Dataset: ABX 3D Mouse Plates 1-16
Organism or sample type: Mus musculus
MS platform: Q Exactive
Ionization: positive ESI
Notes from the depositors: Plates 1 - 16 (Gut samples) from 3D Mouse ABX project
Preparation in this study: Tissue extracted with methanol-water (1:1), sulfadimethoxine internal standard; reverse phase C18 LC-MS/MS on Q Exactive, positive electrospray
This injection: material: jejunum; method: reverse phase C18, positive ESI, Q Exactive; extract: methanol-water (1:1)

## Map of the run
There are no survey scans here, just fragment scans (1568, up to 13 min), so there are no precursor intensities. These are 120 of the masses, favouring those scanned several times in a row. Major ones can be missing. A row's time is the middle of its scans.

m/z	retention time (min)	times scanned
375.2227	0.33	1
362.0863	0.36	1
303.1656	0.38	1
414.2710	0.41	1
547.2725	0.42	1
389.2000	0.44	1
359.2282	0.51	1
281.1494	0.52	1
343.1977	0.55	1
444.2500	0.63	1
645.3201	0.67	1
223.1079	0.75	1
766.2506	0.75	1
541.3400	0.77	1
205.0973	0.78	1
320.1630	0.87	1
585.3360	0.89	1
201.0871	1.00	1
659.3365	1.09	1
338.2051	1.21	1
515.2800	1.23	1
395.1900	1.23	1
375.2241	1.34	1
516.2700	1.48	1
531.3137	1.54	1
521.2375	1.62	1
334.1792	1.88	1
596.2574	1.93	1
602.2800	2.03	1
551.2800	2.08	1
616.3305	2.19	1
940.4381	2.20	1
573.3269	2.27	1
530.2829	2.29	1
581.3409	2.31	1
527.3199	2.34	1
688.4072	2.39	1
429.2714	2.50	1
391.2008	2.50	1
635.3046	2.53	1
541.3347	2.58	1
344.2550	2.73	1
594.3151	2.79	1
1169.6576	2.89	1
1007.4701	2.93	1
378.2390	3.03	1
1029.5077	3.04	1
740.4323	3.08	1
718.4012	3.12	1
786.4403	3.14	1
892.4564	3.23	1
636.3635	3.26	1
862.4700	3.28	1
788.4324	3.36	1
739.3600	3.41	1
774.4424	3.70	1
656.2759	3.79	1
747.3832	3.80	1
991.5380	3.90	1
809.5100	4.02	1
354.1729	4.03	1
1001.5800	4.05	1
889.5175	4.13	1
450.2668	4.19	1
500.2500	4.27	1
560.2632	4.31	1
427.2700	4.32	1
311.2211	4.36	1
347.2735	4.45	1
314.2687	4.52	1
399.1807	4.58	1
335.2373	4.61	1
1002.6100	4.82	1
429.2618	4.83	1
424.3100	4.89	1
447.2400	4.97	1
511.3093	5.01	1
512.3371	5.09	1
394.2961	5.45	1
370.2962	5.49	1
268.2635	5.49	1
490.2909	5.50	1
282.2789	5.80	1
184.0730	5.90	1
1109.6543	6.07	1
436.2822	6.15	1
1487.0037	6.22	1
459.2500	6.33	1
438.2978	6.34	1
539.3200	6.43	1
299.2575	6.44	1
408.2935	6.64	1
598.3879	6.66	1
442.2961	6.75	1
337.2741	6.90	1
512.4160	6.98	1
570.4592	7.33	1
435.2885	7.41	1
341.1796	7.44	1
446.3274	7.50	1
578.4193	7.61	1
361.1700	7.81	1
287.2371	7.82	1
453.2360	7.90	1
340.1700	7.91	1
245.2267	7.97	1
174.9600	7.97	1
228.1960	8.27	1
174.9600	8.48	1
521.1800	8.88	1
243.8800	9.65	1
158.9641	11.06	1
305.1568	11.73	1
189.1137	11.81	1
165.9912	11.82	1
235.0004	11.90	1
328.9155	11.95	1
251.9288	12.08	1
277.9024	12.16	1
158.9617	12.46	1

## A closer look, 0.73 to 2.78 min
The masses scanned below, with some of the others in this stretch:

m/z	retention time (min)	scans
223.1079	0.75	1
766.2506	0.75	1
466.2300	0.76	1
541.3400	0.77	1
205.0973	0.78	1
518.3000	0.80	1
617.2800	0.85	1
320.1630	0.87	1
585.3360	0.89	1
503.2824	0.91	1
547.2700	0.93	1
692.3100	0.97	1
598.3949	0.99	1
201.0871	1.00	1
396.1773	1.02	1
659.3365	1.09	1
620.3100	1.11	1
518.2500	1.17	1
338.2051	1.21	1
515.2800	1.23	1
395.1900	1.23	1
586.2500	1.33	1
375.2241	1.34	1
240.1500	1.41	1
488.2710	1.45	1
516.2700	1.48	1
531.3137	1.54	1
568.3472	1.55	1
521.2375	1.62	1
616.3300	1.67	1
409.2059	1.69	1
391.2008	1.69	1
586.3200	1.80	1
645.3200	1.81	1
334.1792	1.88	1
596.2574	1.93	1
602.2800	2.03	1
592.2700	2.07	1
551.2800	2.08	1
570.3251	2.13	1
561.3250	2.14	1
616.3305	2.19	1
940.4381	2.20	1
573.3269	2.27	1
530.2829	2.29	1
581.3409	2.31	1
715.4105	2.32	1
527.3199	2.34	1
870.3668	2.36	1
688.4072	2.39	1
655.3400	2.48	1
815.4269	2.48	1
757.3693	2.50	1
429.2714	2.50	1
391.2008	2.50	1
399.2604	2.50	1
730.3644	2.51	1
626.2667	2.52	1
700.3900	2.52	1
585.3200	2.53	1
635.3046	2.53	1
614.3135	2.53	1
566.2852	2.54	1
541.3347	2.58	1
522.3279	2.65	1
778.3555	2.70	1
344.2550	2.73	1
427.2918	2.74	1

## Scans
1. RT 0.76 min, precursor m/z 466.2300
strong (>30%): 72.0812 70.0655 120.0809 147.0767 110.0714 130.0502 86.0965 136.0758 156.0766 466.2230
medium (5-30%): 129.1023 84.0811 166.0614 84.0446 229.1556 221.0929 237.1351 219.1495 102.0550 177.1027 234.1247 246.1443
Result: The ion is C21H32N5O7+. This ion alone may not settle the call.
Fragment ions:
70.0655 C4H8N+
72.0812 C4H10N+
84.0446 C4H6NO+
84.0811 C5H10N+
86.0965 C5H12N+
102.0550 C4H8NO2+
110.0714 C5H8N3+
120.0809 C8H10N+
130.0502 C5H8NO3+
136.0758 C8H10NO+
147.0767 C5H11N2O3+
156.0766 C6H10N3O2+
166.0614 C7H8N3O2+
177.1027 C10H13N2O+
219.1495 C13H19N2O+
221.0929 C11H13N2O3+
229.1556 C11H21N2O3+
234.1247 C12H16N3O2+
237.1351 C11H17N4O2+
246.1443 C10H20N3O4+

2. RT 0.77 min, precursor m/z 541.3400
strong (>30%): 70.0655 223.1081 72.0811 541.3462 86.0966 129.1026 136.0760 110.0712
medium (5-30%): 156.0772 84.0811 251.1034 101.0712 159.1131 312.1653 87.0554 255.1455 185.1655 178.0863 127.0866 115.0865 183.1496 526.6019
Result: Fragments with one fitting formula: 159.1131 C7H15N2O2+, 156.0772 C6H10N3O2+, 136.0760 C8H10NO+, 115.0865 C5H11N2O+, 110.0712 C5H8N3+, 101.0712 C4H9N2O+, 87.0554 C3H7N2O+, 86.0966 C5H12N+, 84.0811 C5H10N+, 72.0811 C4H10N+, 70.0655 C4H8N+. Possible markers: 136.0760 (tyrosine immonium), 110.0712 (histidine immonium), 86.0966 (leucine or isoleucine immonium). No confident formula. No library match.

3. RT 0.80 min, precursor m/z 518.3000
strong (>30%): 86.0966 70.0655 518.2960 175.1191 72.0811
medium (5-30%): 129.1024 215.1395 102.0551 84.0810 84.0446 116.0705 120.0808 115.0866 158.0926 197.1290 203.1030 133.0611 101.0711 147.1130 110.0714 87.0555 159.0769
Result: Fragments with one fitting formula: 159.0769 C6H11N2O3+, 158.0926 C6H12N3O2+, 147.1130 C6H15N2O2+, 120.0808 C8H10N+, 116.0705 C5H10NO2+, 115.0866 C5H11N2O+, 110.0714 C5H8N3+, 102.0551 C4H8NO2+, 101.0711 C4H9N2O+, 87.0555 C3H7N2O+, 86.0966 C5H12N+, 84.0810 C5H10N+, 84.0446 C4H6NO+, 72.0811 C4H10N+, 70.0655 C4H8N+. Possible markers: 86.0966 (leucine or isoleucine immonium), 84.0810 (lysine or pipecolate immonium), 84.0446 (glutamate or glutamine fragment). No confident formula. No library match.

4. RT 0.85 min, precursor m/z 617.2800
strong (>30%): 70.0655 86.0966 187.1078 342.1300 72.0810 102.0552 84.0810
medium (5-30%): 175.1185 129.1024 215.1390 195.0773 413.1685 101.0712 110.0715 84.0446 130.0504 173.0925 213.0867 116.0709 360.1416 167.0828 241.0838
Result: Likely formula C25H40N6O12 ([M+H]+, ion C25H41N6O12+). Class: Polypeptides.
Chance of each structure for C25H40N6O12 [M+H]+:
CC(=O)NC(CO)C(=O)NC(CCC(=O)O)C(=O)NC(C(=O)NC(C)C(=O)N1CCCC1C(=O)NC(C)C(=O)O)C(C)O (in silico) (0.12)
other (0.88)
Fragment ions:
70.0655 C4H8N+
72.0810 C4H10N+
84.0446 C4H6NO+
84.0810 C5H10N+
86.0966 C5H12N+
101.0712 C4H9N2O+
102.0552 C4H8NO2+
110.0715 C5H8N3+
116.0709 C5H10NO2+
130.0504 C5H8NO3+
173.0925 C7H13N2O3+
175.1185 C6H15N4O2+
187.1078 C8H15N2O3+
195.0773 C9H11N2O3+
213.0867 C9H13N2O4+
215.1390 C10H19N2O3+
241.0838 C11H9N6O+
342.1300 C14H20N3O7+
360.1416 C14H22N3O8+
413.1685 C17H25N4O8+

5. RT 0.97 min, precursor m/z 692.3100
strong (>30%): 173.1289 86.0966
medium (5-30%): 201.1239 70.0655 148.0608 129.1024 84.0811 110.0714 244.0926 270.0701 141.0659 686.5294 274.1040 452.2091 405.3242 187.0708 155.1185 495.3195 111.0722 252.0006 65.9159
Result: Likely formula C27H45N7O14 ([M+H]+, ion C27H46N7O14+). Class: Polypeptides.
Fragment ions:
70.0655 C4H8N+
84.0811 C5H10N+
86.0966 C5H12N+
110.0714 C5H8N3+
141.0659 C6H9N2O2+
148.0608 C5H10NO4+
155.1185 C8H15N2O+
173.1289 C8H17N2O2+
187.0708 C7H11N2O4+
201.1239 C9H17N2O3+
244.0926 C9H14N3O5+
405.3242 C23H41N4O2+
495.3195 C25H43N4O6+ (loss of C2H3N3O8)

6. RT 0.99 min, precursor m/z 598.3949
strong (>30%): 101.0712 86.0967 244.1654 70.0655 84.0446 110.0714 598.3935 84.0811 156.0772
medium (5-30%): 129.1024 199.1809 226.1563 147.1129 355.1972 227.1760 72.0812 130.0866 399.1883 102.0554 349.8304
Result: Likely formula C28H51N7O7 ([M+H]+, ion C28H52N7O7+).
Fragment ions:
70.0655 C4H8N+
72.0812 C4H10N+
84.0446 C4H6NO+
84.0811 C5H10N+
86.0967 C5H12N+
101.0712 C4H9N2O+
102.0554 C4H8NO2+
110.0714 C5H8N3+
130.0866 C6H12NO2+
147.1129 C6H15N2O2+
156.0772 C6H10N3O2+
199.1809 C11H23N2O+
226.1563 C11H20N3O2+
227.1760 C12H23N2O2+
244.1654 C11H22N3O3+
355.1972 C16H27N4O5+
399.1883 C17H27N4O7+ (loss of C11H25N3)
598.3935 C28H52N7O7+ (precursor)

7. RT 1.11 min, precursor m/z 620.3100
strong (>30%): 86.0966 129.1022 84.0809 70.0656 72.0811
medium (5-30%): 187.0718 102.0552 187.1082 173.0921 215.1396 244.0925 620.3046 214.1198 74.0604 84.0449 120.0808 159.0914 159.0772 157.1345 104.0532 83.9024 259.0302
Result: Fragments with one fitting formula: 173.0921 C7H13N2O3+, 159.0914 C10H11N2+, 157.1345 C8H17N2O+, 120.0808 C8H10N+, 102.0552 C4H8NO2+, 86.0966 C5H12N+, 84.0809 C5H10N+, 84.0449 C4H6NO+, 74.0604 C3H8NO+, 72.0811 C4H10N+, 70.0656 C4H8N+. Possible markers: 86.0966 (leucine or isoleucine immonium), 84.0809 (lysine or pipecolate immonium), 70.0656 (proline immonium). No confident formula. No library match.

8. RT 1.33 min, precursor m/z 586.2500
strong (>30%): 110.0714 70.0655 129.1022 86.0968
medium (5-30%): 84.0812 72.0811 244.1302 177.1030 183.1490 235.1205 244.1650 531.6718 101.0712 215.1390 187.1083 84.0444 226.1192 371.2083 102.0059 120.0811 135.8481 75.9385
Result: Fragments with one fitting formula: 120.0811 C8H10N+, 110.0714 C5H8N3+, 101.0712 C4H9N2O+, 86.0968 C5H12N+, 84.0812 C5H10N+, 84.0444 C4H6NO+, 72.0811 C4H10N+, 70.0655 C4H8N+. Possible markers: 110.0714 (histidine immonium), 86.0968 (leucine or isoleucine immonium), 84.0812 (lysine or pipecolate immonium). No confident formula. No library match.

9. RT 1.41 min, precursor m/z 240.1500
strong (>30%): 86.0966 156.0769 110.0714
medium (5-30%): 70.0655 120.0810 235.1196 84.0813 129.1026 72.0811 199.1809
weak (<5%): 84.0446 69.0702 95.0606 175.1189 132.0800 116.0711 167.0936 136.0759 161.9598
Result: Fragments with one fitting formula: 120.0810 C8H10N+, 110.0714 C5H8N3+, 86.0966 C5H12N+, 84.0813 C5H10N+, 72.0811 C4H10N+, 70.0655 C4H8N+. Possible markers: 120.0810 (phenylalanine immonium), 110.0714 (histidine immonium), 86.0966 (leucine or isoleucine immonium). No confident formula. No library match.

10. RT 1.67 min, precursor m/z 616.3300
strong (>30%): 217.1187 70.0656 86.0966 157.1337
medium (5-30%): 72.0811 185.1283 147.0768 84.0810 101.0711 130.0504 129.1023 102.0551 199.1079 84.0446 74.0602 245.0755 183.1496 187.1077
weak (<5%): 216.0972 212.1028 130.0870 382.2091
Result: Ion formula probably C26H46N7O10+. This ion alone may not settle the call.
Fragment ions:
70.0656 C4H8N+
72.0811 C4H10N+
74.0602 C3H8NO+
84.0446 C4H6NO+
84.0810 C5H10N+
86.0966 C5H12N+
101.0711 C4H9N2O+
102.0551 C4H8NO2+
130.0504 C5H8NO3+
130.0870 C6H12NO2+
147.0768 C5H11N2O3+
157.1337 C8H17N2O+
183.1496 C10H19N2O+
185.1283 C9H17N2O2+
187.1077 C8H15N2O3+
199.1079 C9H15N2O3+
212.1028 C9H14N3O3+
217.1187 C9H17N2O4+

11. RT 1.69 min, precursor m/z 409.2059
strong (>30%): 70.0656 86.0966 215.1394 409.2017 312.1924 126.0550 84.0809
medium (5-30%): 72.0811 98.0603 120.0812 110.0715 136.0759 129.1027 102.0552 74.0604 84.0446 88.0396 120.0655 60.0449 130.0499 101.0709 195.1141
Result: Ion formula probably C17H30N4NaO6+. This ion alone may not settle the call.
Fragment ions:
60.0449 C2H6NO+
70.0656 C4H8N+
72.0811 C4H10N+
74.0604 C3H8NO+
84.0446 C4H6NO+
84.0809 C5H10N+
86.0966 C5H12N+
88.0396 C3H6NO2+
98.0603 C5H8NO+
101.0709 C4H9N2O+
102.0552 C4H8NO2+
110.0715 C5H8N3+
120.0655 C4H10NO3+
120.0812 C8H10N+
126.0550 C6H8NO2+
130.0499 C5H8NO3+
136.0759 C8H10NO+
215.1394 C10H19N2O3+ (loss of C7H11N2NaO3)
312.1924 C15H26N3O4+ (loss of C2H4NNaO2)
409.2017 C17H30N4NaO6+ (precursor)

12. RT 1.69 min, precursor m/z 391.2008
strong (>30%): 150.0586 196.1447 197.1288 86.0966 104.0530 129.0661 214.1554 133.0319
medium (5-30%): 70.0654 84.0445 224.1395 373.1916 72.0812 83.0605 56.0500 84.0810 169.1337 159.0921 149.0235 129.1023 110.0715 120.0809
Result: [M+H]+ of C16H30N4O5S; a weak lead is Gln-Leu-Met, CSCCC(NC(=O)C(CC(C)C)NC(=O)C(N)CCC(N)=O)C(=O)O or something close to it. Class: Polypeptides.
Chance of each structure for C16H30N4O5S [M+H]+:
Gln-Leu-Met, CSCCC(NC(=O)C(CC(C)C)NC(=O)C(N)CCC(N)=O)C(=O)O (0.18)
Gln-Ile-Met, CCC(C)C(NC(=O)C(N)CCC(N)=O)C(=O)NC(CCSC)C(=O)O (0.14)
other (0.68)
Fragment ions:
56.0500 C3H6N+
70.0654 C4H8N+
72.0812 C4H10N+
83.0605 C4H7N2+
84.0445 C4H6NO+
84.0810 C5H10N+
86.0966 C5H12N+
104.0530 C4H10NS+
110.0715 C5H8N3+
120.0809 C8H10N+
129.0661 C5H9N2O2+
133.0319 C5H9O2S+
149.0235 C8H5O3+
150.0586 C5H12NO2S+
159.0921 C10H11N2+
169.1337 C9H17N2O+
196.1447 C10H18N3O+ (loss of C6H13NO4S)
197.1288 C10H17N2O2+ (loss of C6H14N2O3S)
214.1554 C10H20N3O2+ (loss of C6H11NO3S)
224.1395 C11H18N3O2+ (loss of C5H13NO3S)
373.1916 C16H29N4O4S+ (loss of H2O)

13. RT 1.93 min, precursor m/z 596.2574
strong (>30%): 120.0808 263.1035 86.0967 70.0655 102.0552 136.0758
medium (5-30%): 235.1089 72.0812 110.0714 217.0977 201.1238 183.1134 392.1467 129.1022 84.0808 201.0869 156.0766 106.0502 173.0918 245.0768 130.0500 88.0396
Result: Fragments with one fitting formula: 173.0918 C7H13N2O3+, 156.0766 C6H10N3O2+, 136.0758 C8H10NO+, 130.0500 C5H8NO3+, 120.0808 C8H10N+, 110.0714 C5H8N3+, 106.0502 C3H8NO3+, 102.0552 C4H8NO2+, 88.0396 C3H6NO2+, 86.0967 C5H12N+, 84.0808 C5H10N+, 72.0812 C4H10N+, 70.0655 C4H8N+. Possible markers: 136.0758 (tyrosine immonium), 120.0808 (phenylalanine immonium), 110.0714 (histidine immonium). No confident formula. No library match.

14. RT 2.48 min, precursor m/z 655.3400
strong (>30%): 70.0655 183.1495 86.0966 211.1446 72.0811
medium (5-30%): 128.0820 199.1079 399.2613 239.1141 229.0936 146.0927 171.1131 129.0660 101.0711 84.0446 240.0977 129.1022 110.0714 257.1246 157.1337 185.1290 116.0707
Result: Ion formula probably C28H47N8O10+. A better scan would help confirm this.
Fragment ions:
70.0655 C4H8N+
72.0811 C4H10N+
84.0446 C4H6NO+
86.0966 C5H12N+
101.0711 C4H9N2O+
110.0714 C5H8N3+
116.0707 C5H10NO2+
128.0820 C5H10N3O+
129.0660 C5H9N2O2+
146.0927 C5H12N3O2+
157.1337 C8H17N2O+
171.1131 C8H15N2O2+
183.1495 C10H19N2O+
185.1290 C9H17N2O2+
199.1079 C9H15N2O3+
211.1446 C11H19N2O2+
229.0936 C8H13N4O4+
239.1141 C10H15N4O3+
240.0977 C10H14N3O4+

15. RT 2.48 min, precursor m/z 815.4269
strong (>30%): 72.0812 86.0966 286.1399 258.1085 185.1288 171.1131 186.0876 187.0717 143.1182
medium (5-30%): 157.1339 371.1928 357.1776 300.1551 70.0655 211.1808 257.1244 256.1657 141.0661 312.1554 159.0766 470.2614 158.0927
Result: Fragments with one fitting formula: 171.1131 C8H15N2O2+, 159.0766 C6H11N2O3+, 158.0927 C6H12N3O2+, 157.1339 C8H17N2O+, 143.1182 C7H15N2O+, 141.0661 C6H9N2O2+, 86.0966 C5H12N+, 72.0812 C4H10N+, 70.0655 C4H8N+. Possible markers: 86.0966 (leucine or isoleucine immonium). No confident formula. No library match.

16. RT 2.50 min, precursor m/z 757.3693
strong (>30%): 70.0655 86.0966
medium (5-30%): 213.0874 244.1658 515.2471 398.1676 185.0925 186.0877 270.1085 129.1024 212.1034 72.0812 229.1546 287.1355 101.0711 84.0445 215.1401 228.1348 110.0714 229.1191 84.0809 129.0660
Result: Ion formula probably C32H53N8O13+. Class: Polypeptides.
Fragment ions:
70.0655 C4H8N+
72.0812 C4H10N+
84.0445 C4H6NO+
84.0809 C5H10N+
86.0966 C5H12N+
101.0711 C4H9N2O+
110.0714 C5H8N3+
129.0660 C5H9N2O2+
185.0925 C8H13N2O3+
186.0877 C7H12N3O3+
212.1034 C9H14N3O3+
213.0874 C9H13N2O4+
215.1401 C10H19N2O3+
228.1348 C10H18N3O3+
229.1546 C11H21N2O3+
244.1658 C11H22N3O3+
270.1085 C11H16N3O5+

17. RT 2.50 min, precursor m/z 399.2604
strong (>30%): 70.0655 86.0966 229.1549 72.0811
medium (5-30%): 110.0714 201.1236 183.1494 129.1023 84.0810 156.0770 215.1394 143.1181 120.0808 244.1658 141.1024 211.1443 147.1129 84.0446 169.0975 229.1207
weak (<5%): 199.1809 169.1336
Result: [M+H]+ of C19H34N4O5; a weak lead is CCC(C)C(NC(=O)C1CCCN1C(=O)C(NC(=O)C(C)N)C(C)C)C(=O)O or something close to it.
Chance of each structure for C19H34N4O5 [M+H]+:
CCC(C)C(NC(=O)C1CCCN1C(=O)C(NC(=O)C(C)N)C(C)C)C(=O)O (0.12)
CCC(C)C(NC(=O)C1CCCN1C(=O)C(C)NC(=O)C(N)C(C)C)C(=O)O (in silico) (0.04)
other (0.84)
Fragment ions:
70.0655 C4H8N+
72.0811 C4H10N+
84.0446 C4H6NO+
84.0810 C5H10N+
86.0966 C5H12N+
110.0714 C5H8N3+
120.0808 C8H10N+
141.1024 C7H13N2O+
143.1181 C7H15N2O+
147.1129 C6H15N2O2+
156.0770 C6H10N3O2+
169.0975 C8H13N2O2+
169.1336 C9H17N2O+
183.1494 C10H19N2O+
199.1809 C11H23N2O+
201.1236 C9H17N2O3+ (loss of C10H18N2O2)
211.1443 C11H19N2O2+ (loss of C8H16N2O3)
215.1394 C10H19N2O3+ (loss of C9H16N2O2)
229.1549 C11H21N2O3+ (loss of C8H14N2O2)
244.1658 C11H22N3O3+ (loss of C8H13NO2)

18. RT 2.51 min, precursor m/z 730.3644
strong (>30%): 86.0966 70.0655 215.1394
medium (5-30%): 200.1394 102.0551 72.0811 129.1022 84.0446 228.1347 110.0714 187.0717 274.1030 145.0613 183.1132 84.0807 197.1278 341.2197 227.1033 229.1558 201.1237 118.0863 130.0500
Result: Ion formula probably C43H48N5O6+.
Fragment ions:
70.0655 C4H8N+
72.0811 C4H10N+
84.0446 C4H6NO+
84.0807 C5H10N+
86.0966 C5H12N+
102.0551 C4H8NO2+
110.0714 C5H8N3+
118.0863 C5H12NO2+
130.0500 C5H8NO3+
145.0613 C5H9N2O3+
183.1132 C9H15N2O2+
187.0717 C7H11N2O4+
200.1394 C9H18N3O2+
201.1237 C9H17N2O3+
215.1394 C10H19N2O3+
227.1033 C10H15N2O4+
228.1347 C10H18N3O3+
229.1558 C11H21N2O3+
274.1030 C10H16N3O6+
341.2197 C16H29N4O4+

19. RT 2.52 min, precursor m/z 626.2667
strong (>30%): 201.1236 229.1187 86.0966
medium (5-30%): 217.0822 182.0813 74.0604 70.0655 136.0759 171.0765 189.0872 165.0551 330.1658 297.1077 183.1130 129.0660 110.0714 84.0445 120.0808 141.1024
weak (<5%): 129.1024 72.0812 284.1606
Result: [M+H]+ of C27H39N5O12; a weak lead is CC(C)CC(NC(=O)C(N)CC(=O)O)C(=O)NC(C(=O)NC(CC(=O)O)C(=O)NC(Cc1ccc(O)cc1)C(=O)O)C(C)O or something close to it. Class: Polypeptides.
Fragment ions:
70.0655 C4H8N+
72.0812 C4H10N+
74.0604 C3H8NO+
84.0445 C4H6NO+
86.0966 C5H12N+
110.0714 C5H8N3+
120.0808 C8H10N+
129.0660 C5H9N2O2+
136.0759 C8H10NO+
141.1024 C7H13N2O+
165.0551 C9H9O3+
171.0765 C7H11N2O3+
182.0813 C9H12NO3+
183.1130 C9H15N2O2+
189.0872 C7H13N2O4+
201.1236 C9H17N2O3+
217.0822 C8H13N2O5+
229.1187 C10H17N2O4+
284.1606 C13H22N3O4+
297.1077 C13H17N2O6+
330.1658 C14H24N3O6+

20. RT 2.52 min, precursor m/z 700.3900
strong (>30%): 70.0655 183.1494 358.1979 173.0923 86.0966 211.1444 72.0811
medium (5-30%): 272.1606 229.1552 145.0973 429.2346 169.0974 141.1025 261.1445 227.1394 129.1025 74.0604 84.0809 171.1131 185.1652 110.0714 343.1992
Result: Likely formula C31H53N7O11 ([M+H]+, ion C31H54N7O11+).
Chance of each structure for C31H53N7O11 [M+H]+:
CC(C)CC(NC(=O)C1CCCN1C(=O)C(C)NC(=O)C(NC(=O)C(C)NC(=O)C(N)C(C)O)C(C)C)C(=O)NC(CCC(=O)O)C(=O)O (in silico) (0.13)
other (0.87)
Fragment ions:
70.0655 C4H8N+
72.0811 C4H10N+
74.0604 C3H8NO+
84.0809 C5H10N+
86.0966 C5H12N+
110.0714 C5H8N3+
141.1025 C7H13N2O+
145.0973 C6H13N2O2+
169.0974 C8H13N2O2+
171.1131 C8H15N2O2+
173.0923 C7H13N2O3+
183.1494 C10H19N2O+
185.1652 C10H21N2O+
211.1444 C11H19N2O2+
227.1394 C11H19N2O3+
229.1552 C11H21N2O3+
261.1445 C11H21N2O5+
272.1606 C12H22N3O4+
343.1992 C15H27N4O5+

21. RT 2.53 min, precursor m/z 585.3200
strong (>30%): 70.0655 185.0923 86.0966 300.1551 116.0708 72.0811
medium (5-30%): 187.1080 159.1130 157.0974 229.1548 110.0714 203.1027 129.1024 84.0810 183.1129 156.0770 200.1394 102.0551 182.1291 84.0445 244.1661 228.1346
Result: Fragments with one fitting formula: 159.1130 C7H15N2O2+, 157.0974 C7H13N2O2+, 156.0770 C6H10N3O2+, 116.0708 C5H10NO2+, 110.0714 C5H8N3+, 102.0551 C4H8NO2+, 86.0966 C5H12N+, 84.0810 C5H10N+, 84.0445 C4H6NO+, 72.0811 C4H10N+, 70.0655 C4H8N+. Possible markers: 110.0714 (histidine immonium), 86.0966 (leucine or isoleucine immonium), 84.0810 (lysine or pipecolate immonium). No confident formula. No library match.

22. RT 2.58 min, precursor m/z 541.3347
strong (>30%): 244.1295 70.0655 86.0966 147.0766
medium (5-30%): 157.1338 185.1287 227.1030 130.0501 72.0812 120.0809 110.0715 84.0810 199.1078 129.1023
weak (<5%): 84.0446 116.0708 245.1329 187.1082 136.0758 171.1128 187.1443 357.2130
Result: Likely formula C25H44N6O7 ([M+H]+, ion C25H45N6O7+). Class: Polypeptides.
Fragment ions:
70.0655 C4H8N+
72.0812 C4H10N+
84.0446 C4H6NO+
84.0810 C5H10N+
86.0966 C5H12N+
110.0715 C5H8N3+
116.0708 C5H10NO2+
120.0809 C8H10N+
130.0501 C5H8NO3+
147.0766 C5H11N2O3+
157.1338 C8H17N2O+
185.1287 C9H17N2O2+
187.1082 C8H15N2O3+
199.1078 C9H15N2O3+
227.1030 C10H15N2O4+
244.1295 C10H18N3O4+

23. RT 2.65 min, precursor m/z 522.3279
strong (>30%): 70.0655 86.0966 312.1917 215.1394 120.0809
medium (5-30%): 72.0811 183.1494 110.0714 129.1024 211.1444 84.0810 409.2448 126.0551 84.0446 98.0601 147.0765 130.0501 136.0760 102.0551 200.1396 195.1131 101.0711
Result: Likely formula C26H43N5O6 ([M+H]+, ion C26H44N5O6+). Class: Polypeptides.
Fragment ions:
70.0655 C4H8N+
72.0811 C4H10N+
84.0446 C4H6NO+
84.0810 C5H10N+
86.0966 C5H12N+
98.0601 C5H8NO+
101.0711 C4H9N2O+
102.0551 C4H8NO2+
110.0714 C5H8N3+
120.0809 C8H10N+
126.0551 C6H8NO2+
130.0501 C5H8NO3+
136.0760 C8H10NO+
147.0765 C5H11N2O3+
183.1494 C10H19N2O+
195.1131 C10H15N2O2+
200.1396 C9H18N3O2+
211.1444 C11H19N2O2+
215.1394 C10H19N2O3+
312.1917 C15H26N3O4+
409.2448 C20H33N4O5+ (loss of C6H11NO)

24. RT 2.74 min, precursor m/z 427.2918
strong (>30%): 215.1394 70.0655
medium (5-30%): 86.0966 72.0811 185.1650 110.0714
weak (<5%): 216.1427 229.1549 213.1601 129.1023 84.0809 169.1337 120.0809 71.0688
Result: Likely formula C21H38N4O5 ([M+H]+, ion C21H39N4O5+). Class: Polypeptides.
Chance of each structure for C21H38N4O5 [M+H]+:
CC(C)CC(NC(=O)C(N)C(C)C)C(=O)N1CCCC1C(=O)NC(C(=O)O)C(C)C (0.15)
CCC(C)C(NC(=O)C(N)C(C)C)C(=O)N1CCCC1C(=O)NC(C(=O)O)C(C)C (in silico) (0.07)
other (0.78)
Fragment ions:
70.0655 C4H8N+
72.0811 C4H10N+
86.0966 C5H12N+
110.0714 C5H8N3+
185.1650 C10H21N2O+
215.1394 C10H19N2O3+
229.1549 C11H21N2O3+ (loss of C10H18N2O2)

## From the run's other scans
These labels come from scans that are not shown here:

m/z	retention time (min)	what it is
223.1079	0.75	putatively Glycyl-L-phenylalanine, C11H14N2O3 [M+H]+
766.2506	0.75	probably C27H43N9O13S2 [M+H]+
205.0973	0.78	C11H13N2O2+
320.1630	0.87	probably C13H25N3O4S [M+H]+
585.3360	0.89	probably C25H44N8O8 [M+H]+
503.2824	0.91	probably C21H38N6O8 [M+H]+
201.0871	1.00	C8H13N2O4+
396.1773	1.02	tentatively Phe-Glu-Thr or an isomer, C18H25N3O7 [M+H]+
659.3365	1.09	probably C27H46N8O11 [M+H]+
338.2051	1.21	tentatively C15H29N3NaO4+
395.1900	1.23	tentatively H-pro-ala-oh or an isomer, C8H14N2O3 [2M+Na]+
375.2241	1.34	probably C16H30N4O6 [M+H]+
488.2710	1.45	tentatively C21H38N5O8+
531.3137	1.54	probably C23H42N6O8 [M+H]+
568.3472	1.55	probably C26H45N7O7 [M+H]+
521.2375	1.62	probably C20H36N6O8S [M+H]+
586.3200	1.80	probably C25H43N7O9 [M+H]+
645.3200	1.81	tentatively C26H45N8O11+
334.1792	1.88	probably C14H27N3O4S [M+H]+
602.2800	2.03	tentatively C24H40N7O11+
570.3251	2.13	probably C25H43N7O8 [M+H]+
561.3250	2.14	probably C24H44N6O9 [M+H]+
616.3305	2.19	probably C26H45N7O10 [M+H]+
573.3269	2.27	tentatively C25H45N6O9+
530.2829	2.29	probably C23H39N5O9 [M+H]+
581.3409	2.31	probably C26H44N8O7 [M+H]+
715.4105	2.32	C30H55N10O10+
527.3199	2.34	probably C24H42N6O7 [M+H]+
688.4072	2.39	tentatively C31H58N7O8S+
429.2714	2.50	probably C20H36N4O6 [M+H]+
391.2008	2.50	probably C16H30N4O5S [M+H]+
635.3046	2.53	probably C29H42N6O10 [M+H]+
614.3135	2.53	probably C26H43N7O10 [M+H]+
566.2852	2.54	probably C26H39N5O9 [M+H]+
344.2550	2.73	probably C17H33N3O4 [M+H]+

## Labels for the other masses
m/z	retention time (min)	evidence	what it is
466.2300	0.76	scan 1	probably C21H32N5O7+
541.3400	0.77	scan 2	unknown
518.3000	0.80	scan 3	unknown
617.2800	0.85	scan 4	probably C25H40N6O12 [M+H]+
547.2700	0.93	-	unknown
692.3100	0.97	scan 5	probably C27H45N7O14 [M+H]+
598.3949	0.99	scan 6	probably C28H51N7O7 [M+H]+
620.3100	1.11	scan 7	unknown
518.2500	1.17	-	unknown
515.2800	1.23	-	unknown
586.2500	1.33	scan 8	unknown
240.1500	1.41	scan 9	unknown
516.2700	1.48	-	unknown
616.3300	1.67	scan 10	tentatively C26H46N7O10+
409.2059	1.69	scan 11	tentatively C17H30N4NaO6+
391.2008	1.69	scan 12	tentatively Gln-Leu-Met or an isomer, C16H30N4O5S [M+H]+
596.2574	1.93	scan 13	unknown
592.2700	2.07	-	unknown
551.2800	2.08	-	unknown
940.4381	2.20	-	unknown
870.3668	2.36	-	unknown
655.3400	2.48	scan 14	tentatively C28H47N8O10+
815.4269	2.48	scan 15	unknown
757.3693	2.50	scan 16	tentatively C32H53N8O13+
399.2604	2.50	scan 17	tentatively CCC(C)C(NC(=O)C1CCCN1C(=O)C(NC(=O)C(C)N)C(C)C)C(=O)O or an isomer, C19H34N4O5 [M+H]+
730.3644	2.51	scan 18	tentatively C43H48N5O6+
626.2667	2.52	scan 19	tentatively CC(C)CC(NC(=O)C(N)CC(=O)O)C(=O)NC(C(=O)NC(CC(=O)O)C(=O)NC(Cc1ccc(O)cc1)C(=O)O)C(C)O or an isomer, C27H39N5O12 [M+H]+
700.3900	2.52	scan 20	probably C31H53N7O11 [M+H]+
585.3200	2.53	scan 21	unknown
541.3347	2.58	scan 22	probably C25H44N6O7 [M+H]+
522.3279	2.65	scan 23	probably C26H43N5O6 [M+H]+
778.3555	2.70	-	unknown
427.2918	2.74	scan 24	probably C21H38N4O5 [M+H]+